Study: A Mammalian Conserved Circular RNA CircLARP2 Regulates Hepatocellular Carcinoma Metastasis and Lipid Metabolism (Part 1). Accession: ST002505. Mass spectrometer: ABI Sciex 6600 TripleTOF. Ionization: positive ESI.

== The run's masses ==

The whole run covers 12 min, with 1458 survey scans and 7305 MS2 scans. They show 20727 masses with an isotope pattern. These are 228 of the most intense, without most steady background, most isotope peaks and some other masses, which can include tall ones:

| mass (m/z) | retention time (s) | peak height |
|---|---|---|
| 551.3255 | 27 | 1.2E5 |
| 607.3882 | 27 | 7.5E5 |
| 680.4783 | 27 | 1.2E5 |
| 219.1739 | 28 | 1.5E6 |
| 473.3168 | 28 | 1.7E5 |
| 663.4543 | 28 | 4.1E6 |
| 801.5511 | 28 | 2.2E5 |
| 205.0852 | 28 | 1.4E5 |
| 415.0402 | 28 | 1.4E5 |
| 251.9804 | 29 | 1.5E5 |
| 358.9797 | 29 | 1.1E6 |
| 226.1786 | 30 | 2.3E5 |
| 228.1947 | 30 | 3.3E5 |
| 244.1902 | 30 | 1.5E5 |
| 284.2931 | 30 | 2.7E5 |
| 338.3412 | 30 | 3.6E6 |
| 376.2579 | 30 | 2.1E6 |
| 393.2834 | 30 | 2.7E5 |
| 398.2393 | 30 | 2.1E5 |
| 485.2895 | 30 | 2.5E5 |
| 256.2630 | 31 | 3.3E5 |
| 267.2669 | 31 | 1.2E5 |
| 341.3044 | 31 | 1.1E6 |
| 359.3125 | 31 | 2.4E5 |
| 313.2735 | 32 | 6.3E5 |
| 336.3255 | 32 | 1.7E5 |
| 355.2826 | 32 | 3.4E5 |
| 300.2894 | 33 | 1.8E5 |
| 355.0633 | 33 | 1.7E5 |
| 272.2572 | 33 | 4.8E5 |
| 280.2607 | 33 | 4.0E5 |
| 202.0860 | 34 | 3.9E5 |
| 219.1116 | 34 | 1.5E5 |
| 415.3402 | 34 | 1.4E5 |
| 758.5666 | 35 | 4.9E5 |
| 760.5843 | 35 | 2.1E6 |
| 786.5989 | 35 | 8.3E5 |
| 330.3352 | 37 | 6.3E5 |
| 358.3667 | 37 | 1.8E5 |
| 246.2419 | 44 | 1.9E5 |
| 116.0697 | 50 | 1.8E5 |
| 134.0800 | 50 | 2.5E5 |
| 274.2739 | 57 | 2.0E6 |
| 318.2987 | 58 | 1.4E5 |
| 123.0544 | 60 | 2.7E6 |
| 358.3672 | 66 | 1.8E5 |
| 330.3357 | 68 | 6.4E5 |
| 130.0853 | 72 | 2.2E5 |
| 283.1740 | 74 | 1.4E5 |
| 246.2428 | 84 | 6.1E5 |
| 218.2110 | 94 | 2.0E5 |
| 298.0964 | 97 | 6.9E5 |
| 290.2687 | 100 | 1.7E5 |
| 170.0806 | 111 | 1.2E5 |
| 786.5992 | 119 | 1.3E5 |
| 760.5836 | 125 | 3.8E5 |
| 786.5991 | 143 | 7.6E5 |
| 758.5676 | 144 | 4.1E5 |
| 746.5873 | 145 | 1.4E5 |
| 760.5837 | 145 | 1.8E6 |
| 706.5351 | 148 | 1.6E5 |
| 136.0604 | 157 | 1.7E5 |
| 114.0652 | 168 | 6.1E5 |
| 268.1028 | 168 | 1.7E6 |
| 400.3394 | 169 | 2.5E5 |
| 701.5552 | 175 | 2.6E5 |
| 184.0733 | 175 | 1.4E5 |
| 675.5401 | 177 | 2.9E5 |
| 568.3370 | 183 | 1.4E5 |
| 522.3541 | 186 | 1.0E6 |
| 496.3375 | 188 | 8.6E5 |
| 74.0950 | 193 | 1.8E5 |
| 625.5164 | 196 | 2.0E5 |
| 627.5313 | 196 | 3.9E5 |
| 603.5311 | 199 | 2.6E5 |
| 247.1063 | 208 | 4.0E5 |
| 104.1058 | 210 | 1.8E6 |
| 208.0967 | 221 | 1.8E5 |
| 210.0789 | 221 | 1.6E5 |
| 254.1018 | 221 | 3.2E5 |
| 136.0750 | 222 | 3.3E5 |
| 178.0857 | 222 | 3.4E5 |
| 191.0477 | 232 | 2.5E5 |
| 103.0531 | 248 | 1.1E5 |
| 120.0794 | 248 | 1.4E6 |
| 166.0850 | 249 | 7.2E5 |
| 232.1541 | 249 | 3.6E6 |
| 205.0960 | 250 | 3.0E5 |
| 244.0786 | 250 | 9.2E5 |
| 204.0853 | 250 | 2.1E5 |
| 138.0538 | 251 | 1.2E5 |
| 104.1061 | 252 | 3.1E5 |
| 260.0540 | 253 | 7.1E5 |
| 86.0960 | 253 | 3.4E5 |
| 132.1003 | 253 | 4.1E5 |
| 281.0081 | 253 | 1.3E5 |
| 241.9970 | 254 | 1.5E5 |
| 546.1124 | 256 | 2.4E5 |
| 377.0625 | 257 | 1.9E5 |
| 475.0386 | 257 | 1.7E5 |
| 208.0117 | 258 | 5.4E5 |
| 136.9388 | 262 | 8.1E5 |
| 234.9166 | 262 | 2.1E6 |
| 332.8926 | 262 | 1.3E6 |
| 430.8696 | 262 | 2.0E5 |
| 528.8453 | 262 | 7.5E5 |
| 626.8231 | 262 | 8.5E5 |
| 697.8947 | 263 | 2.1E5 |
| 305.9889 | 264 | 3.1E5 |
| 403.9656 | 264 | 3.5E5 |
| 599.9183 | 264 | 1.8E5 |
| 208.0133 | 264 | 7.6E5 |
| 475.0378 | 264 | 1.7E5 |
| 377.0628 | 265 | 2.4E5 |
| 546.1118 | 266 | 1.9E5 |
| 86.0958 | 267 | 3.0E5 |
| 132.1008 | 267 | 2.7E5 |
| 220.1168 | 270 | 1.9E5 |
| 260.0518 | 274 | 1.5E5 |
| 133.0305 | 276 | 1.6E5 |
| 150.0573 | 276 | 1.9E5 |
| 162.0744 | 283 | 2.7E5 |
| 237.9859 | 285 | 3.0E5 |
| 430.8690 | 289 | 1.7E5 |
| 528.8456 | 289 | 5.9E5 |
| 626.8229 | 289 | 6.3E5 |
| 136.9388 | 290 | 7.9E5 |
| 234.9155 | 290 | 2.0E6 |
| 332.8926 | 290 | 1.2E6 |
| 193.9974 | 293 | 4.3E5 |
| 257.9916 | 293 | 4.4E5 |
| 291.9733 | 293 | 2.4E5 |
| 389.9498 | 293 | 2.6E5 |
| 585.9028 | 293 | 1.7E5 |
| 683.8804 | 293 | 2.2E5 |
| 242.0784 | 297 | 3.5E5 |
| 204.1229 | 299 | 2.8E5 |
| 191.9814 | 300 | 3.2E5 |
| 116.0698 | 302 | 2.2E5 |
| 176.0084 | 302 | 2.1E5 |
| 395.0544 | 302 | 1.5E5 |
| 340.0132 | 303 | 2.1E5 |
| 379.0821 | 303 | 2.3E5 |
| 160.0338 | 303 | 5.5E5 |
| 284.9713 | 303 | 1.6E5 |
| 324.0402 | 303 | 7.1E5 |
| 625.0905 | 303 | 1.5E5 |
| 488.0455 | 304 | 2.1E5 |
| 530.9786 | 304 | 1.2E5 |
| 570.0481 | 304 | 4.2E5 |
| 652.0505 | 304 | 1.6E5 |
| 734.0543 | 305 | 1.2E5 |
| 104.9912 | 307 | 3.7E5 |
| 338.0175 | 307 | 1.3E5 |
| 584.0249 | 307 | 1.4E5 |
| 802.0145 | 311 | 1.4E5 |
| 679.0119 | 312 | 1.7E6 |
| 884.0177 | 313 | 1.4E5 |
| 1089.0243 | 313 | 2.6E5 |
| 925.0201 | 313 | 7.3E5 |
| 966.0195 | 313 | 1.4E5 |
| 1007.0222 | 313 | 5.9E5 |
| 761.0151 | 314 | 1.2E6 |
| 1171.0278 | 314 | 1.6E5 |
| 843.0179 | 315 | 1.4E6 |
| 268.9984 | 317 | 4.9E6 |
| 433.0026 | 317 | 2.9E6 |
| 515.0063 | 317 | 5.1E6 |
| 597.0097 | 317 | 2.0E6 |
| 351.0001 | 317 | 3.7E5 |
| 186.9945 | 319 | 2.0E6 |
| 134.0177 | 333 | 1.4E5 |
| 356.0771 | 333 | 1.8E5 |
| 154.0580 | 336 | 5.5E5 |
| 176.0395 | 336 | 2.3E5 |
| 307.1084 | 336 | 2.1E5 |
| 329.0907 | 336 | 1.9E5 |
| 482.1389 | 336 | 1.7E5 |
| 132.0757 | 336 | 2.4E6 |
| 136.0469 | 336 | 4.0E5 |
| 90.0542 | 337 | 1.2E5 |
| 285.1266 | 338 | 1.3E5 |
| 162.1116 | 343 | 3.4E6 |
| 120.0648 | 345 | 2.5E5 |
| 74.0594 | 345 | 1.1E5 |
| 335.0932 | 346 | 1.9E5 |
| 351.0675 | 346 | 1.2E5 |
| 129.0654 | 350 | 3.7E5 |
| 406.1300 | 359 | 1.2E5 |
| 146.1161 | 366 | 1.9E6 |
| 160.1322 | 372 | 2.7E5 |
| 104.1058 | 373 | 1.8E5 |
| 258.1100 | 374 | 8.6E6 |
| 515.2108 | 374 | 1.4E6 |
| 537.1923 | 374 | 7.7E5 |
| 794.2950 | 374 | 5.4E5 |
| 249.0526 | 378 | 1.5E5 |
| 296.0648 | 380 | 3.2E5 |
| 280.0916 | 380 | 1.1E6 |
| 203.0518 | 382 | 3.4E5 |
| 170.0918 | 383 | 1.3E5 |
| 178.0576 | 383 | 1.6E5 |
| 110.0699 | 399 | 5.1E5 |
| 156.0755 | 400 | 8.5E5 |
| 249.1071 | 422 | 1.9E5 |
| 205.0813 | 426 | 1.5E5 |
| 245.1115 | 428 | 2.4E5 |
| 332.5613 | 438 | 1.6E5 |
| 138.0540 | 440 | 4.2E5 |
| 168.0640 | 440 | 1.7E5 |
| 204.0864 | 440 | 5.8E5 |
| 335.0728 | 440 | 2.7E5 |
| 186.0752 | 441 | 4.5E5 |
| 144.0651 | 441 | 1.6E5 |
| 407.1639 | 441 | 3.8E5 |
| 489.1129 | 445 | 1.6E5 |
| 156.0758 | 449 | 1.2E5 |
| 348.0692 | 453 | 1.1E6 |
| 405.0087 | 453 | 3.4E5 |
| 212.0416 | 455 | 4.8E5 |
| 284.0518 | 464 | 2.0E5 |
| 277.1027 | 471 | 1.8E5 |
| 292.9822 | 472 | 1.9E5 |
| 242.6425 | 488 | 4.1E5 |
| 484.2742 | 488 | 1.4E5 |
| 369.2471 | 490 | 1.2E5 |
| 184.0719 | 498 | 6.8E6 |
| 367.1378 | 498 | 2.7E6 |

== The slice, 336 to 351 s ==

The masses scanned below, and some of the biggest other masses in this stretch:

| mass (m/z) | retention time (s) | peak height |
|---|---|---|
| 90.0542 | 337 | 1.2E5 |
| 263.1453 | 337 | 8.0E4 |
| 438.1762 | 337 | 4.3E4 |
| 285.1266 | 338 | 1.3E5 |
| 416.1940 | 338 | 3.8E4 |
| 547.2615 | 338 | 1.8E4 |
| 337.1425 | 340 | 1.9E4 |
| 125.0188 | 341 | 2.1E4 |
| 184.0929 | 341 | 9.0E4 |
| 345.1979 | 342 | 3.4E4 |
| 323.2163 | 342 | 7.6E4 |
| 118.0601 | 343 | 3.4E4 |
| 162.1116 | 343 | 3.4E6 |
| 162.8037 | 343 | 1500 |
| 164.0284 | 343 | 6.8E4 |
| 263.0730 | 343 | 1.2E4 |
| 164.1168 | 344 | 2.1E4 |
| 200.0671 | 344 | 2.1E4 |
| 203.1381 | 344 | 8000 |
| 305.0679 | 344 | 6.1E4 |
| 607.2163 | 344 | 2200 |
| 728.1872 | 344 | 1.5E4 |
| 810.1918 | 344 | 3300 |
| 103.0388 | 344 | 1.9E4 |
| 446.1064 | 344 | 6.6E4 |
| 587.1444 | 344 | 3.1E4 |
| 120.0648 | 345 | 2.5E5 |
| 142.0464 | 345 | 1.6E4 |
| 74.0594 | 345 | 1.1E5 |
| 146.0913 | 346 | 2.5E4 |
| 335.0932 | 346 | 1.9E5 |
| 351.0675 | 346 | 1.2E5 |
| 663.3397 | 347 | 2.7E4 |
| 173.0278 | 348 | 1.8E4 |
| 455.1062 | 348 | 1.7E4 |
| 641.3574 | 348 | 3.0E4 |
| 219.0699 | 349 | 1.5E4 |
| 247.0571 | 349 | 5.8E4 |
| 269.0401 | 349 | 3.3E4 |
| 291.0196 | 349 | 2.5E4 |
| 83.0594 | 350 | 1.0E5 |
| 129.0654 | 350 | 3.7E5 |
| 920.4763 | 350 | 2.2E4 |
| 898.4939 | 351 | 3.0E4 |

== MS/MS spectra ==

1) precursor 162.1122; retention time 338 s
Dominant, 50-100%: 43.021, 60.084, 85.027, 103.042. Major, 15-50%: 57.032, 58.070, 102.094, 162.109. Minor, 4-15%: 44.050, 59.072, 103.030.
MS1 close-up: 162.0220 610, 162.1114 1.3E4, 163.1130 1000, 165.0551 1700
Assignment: Ion formula C7H16NO3+; adduct and structure open. This scan alone may not settle the call. Some main peaks are unassigned, so the spectrum may be mixed.

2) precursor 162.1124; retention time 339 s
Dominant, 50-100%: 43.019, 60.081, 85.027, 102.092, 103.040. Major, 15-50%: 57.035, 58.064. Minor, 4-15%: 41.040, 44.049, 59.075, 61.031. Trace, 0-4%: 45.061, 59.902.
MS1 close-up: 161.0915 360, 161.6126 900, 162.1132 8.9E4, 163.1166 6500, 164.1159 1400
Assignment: Ion formula C7H16NO3+; adduct and structure open. Estimated probability 1.00.
Fragment ions: m/z 103.040 C4H7O3+ loss of C3H9N; m/z 102.092 C5H12NO+ loss of C2H4O2; m/z 85.027 C4H5O2+; m/z 60.081 C3H10N+; m/z 58.064 C3H8N+; m/z 57.035 C3H5O+; m/z 44.049 C2H6N+; m/z 41.040 C3H5+

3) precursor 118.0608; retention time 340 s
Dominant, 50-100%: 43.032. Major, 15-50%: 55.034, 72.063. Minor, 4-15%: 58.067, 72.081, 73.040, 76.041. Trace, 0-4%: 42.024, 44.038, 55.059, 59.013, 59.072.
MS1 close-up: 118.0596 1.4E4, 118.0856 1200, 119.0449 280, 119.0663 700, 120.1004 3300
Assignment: C3H8N3O2+; most likely C3H7N3O2 as [M+H]+. No structure assigned. Some main peaks are unassigned, so the spectrum may be mixed.

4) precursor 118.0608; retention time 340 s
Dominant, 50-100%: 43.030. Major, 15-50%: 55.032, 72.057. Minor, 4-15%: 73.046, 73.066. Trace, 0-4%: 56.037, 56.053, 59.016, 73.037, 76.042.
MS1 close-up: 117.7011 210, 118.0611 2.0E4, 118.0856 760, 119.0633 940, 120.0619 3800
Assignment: C3H8N3O2+; most likely C3H7N3O2 as [M+H]+. No structure assigned. Estimated probability 0.97. Class: Carboxylic acids and derivatives.

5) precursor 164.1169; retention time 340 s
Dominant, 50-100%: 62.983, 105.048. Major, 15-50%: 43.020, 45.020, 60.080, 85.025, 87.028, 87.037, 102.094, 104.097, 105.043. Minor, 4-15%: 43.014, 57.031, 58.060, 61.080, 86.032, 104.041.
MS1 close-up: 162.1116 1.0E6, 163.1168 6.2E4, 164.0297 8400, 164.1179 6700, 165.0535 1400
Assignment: Precursor loses C3H9N to 105.043, C2H4O2 to 104.097. Formula: undetermined. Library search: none. The spectrum may be mixed.

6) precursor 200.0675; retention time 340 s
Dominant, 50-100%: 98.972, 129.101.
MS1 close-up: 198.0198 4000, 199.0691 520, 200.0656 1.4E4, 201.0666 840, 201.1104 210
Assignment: Comes out with scan 1, and the two masses fit one molecule, C7H15NO3, as [M+H]+ there and [M+K]+ here. The ion is then C7H15KNO3+.

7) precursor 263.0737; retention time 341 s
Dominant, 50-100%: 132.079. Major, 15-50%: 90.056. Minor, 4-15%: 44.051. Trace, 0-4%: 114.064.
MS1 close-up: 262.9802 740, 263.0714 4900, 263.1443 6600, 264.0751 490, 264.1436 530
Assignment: Ranked ion formulas (unconfirmed): C9H12N4NaO4+ 0.09. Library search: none. The spectrum may be mixed.

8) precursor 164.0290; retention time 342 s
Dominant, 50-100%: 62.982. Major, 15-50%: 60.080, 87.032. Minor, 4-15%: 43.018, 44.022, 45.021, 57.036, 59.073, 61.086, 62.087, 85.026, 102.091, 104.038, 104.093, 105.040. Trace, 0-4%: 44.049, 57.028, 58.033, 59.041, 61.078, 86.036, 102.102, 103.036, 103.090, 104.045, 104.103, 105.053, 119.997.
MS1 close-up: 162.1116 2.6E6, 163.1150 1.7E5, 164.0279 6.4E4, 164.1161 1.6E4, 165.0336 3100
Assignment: Formula: undetermined. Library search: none.

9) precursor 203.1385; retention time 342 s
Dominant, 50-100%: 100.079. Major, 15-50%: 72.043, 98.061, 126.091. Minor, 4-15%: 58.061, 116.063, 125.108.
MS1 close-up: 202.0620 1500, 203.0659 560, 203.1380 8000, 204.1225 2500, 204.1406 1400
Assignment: Ion formula C9H19N2O3+; adduct and structure open. This ion alone may not settle the call. Some main peaks are unassigned, so the spectrum may be mixed.

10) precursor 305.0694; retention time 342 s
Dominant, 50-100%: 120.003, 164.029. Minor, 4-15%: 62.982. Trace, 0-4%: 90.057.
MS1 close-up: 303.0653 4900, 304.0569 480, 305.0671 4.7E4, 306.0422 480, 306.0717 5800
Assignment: Ranked ion formulas (unconfirmed): C13H13N4O3S+ 0.26. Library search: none.

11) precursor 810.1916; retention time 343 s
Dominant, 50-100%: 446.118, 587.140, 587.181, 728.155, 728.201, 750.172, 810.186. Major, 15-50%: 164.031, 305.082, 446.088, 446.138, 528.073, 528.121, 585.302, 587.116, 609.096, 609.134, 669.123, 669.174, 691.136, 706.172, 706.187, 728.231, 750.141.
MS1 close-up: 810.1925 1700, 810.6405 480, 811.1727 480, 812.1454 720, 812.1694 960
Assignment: Precursor loses C2H4O2 to 750.172, C2H8NO4P to 669.174. Formula: undetermined. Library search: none.

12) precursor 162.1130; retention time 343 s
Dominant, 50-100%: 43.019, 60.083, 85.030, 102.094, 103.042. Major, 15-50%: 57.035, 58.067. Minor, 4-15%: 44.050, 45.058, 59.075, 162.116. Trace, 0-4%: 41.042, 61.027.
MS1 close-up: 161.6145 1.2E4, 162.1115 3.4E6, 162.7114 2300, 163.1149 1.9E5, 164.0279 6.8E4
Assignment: Appears at about the same time as scan 6, and the two masses fit one molecule, C7H15NO3, as [M+K]+ there and [M+H]+ here. So this ion is probably C7H16NO3+.

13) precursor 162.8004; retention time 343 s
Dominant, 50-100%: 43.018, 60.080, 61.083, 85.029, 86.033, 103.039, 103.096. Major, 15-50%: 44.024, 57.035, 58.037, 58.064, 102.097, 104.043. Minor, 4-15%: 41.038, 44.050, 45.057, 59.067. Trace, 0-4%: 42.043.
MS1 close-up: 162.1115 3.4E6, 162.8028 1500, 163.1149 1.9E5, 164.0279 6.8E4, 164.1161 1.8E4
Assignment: Formula: undetermined. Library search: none. The spectrum may be mixed.

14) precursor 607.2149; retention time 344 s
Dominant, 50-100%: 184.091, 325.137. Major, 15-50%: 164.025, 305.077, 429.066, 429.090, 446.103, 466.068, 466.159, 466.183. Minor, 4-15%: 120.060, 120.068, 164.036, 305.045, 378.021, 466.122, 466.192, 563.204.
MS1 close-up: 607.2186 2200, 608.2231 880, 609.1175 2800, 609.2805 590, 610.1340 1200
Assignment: Ranked ion formulas (unconfirmed): C35H32FN4O3S+ 0.16. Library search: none.

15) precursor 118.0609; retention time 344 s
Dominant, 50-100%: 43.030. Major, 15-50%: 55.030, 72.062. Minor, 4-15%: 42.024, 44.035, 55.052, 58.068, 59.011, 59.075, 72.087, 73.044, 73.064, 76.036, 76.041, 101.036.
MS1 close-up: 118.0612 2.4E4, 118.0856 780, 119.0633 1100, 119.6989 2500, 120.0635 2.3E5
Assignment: C3H8N3O2+; most likely C3H7N3O2 as [M+H]+. No structure assigned. Estimated probability 0.98. Class: Carboxylic acids and derivatives.
Fragment ions: m/z 55.030 C2H3N2+ loss of CH5NO2

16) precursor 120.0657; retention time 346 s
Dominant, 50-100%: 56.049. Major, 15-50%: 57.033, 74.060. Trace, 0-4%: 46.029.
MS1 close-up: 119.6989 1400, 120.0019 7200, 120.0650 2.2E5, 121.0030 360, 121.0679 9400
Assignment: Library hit: threonine; C4H9NO3; [M+H]+; C(=O)(O)C(N)C(C)O.
Fragment ions: m/z 74.060 C3H8NO+ loss of CH2O2; m/z 57.033 C3H5O+ loss of CH5NO2; m/z 56.049 C3H6N+ loss of CH2O2 + H2O; m/z 46.029 CH4NO+ loss of C3H6O2

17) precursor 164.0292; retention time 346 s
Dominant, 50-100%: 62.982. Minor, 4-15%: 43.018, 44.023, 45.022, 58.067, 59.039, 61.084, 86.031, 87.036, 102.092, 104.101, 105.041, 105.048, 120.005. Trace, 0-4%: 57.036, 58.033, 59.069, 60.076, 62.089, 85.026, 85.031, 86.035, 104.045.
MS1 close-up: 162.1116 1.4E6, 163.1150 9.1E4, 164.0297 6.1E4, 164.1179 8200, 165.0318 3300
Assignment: Elutes with scan 16, and the two masses fit one molecule, C4H9NO3, as [M+H]+ there and [M+2Na-H]+ here. From this scan alone: Formula: undetermined. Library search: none.

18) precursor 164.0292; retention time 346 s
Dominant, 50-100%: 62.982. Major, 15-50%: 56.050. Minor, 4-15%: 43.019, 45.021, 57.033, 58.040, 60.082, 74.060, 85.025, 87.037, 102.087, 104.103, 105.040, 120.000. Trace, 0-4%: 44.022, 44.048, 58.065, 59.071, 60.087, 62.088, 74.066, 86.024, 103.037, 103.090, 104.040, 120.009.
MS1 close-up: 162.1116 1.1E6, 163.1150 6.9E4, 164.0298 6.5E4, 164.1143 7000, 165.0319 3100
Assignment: Elutes with scan 16, and together they fit one molecule, C4H9NO3, as [M+H]+ there and [M+2Na-H]+ here. From this scan alone: Low-mass fragments fit 57.033 C3H5O+. Formula: undetermined. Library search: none.

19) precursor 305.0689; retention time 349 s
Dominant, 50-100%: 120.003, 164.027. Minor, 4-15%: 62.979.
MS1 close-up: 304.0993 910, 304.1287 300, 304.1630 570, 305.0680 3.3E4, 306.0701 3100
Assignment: Ranked ion formulas (unconfirmed): C13H13N4O3S+ 0.50. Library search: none.

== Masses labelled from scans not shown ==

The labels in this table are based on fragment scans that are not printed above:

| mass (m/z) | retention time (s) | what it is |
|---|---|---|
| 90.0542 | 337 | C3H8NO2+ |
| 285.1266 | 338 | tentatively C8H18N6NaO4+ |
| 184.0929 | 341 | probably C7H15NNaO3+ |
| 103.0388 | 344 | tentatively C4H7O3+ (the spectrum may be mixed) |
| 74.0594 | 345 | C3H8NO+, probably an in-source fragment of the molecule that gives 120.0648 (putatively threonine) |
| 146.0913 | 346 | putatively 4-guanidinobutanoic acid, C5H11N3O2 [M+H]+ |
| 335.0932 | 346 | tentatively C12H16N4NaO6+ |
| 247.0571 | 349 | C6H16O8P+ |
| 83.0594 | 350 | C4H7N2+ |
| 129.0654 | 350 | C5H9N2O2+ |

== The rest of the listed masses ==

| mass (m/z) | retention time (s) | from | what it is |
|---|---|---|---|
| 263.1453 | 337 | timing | probably [M+H]+ of the molecule that gives 285.1266 (tentatively C8H18N6O4) |
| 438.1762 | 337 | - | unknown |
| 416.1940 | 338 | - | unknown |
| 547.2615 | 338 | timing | probably [2M+Na]+ of the molecule that gives 285.1266 (tentatively C8H18N6O4) |
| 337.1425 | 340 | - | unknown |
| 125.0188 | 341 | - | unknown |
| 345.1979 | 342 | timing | probably [2M+Na]+ of the molecule that gives 200.0671 (C7H15NO3) |
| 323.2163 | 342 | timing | probably [2M+H]+ of the molecule that gives 200.0671 (C7H15NO3) |
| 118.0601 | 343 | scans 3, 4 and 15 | probably C3H7N3O2 [M+H]+ (the spectrum may be mixed) |
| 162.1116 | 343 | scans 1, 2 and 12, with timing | probably [M+H]+ of the molecule that gives 200.0671 (C7H15NO3) |
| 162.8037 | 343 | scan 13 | unknown |
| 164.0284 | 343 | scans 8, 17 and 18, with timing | probably [M+2Na-H]+ of the molecule that gives 120.0648 (putatively threonine) |
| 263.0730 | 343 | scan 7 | unknown |
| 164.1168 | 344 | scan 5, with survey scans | probably an isotope peak of 162.1116 |
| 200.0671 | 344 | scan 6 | probably C7H15NO3 [M+K]+ |
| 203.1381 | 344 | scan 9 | probably C9H19N2O3+ (the spectrum may be mixed) |
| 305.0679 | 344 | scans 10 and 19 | unknown |
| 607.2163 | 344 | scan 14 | unknown |
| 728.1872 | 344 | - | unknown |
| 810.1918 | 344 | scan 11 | unknown |
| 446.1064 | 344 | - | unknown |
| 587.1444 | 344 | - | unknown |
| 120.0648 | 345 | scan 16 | putatively threonine, C4H9NO3 [M+H]+ |
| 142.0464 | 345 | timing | probably [M+Na]+ of the molecule that gives 120.0648 (putatively threonine) |
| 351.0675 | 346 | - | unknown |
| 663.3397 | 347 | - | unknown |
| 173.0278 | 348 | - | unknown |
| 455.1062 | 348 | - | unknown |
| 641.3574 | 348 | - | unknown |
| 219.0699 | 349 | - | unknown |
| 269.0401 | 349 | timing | probably [M+Na]+ of the molecule that gives 247.0571 (C6H15O8P) |
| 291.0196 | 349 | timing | probably [M+2Na-H]+ of the molecule that gives 247.0571 (C6H15O8P) |
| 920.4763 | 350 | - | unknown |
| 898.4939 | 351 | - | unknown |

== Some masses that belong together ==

- At 338 s, 3 masses probably come from one molecule, C8H18N6O4: 285.1266 [M+Na]+, 263.1453 [M+H]+ and 547.2615 [2M+Na]+.
- At 344 s, 4 masses probably come from one molecule, C7H15NO3: 200.0671 [M+K]+, 162.1116 [M+H]+, 323.2163 [2M+H]+ and 345.1979 [2M+Na]+.
- At 345 s, 4 masses probably come from one molecule, putatively threonine (C4H9NO3): 120.0648 [M+H]+, 142.0464 [M+Na]+, 164.0284 [M+2Na-H]+ and 74.0594 fragment.
- At 349 s, 3 masses probably come from one molecule, C6H15O8P: 247.0571 [M+H]+, 269.0401 [M+Na]+ and 291.0196 [M+2Na-H]+.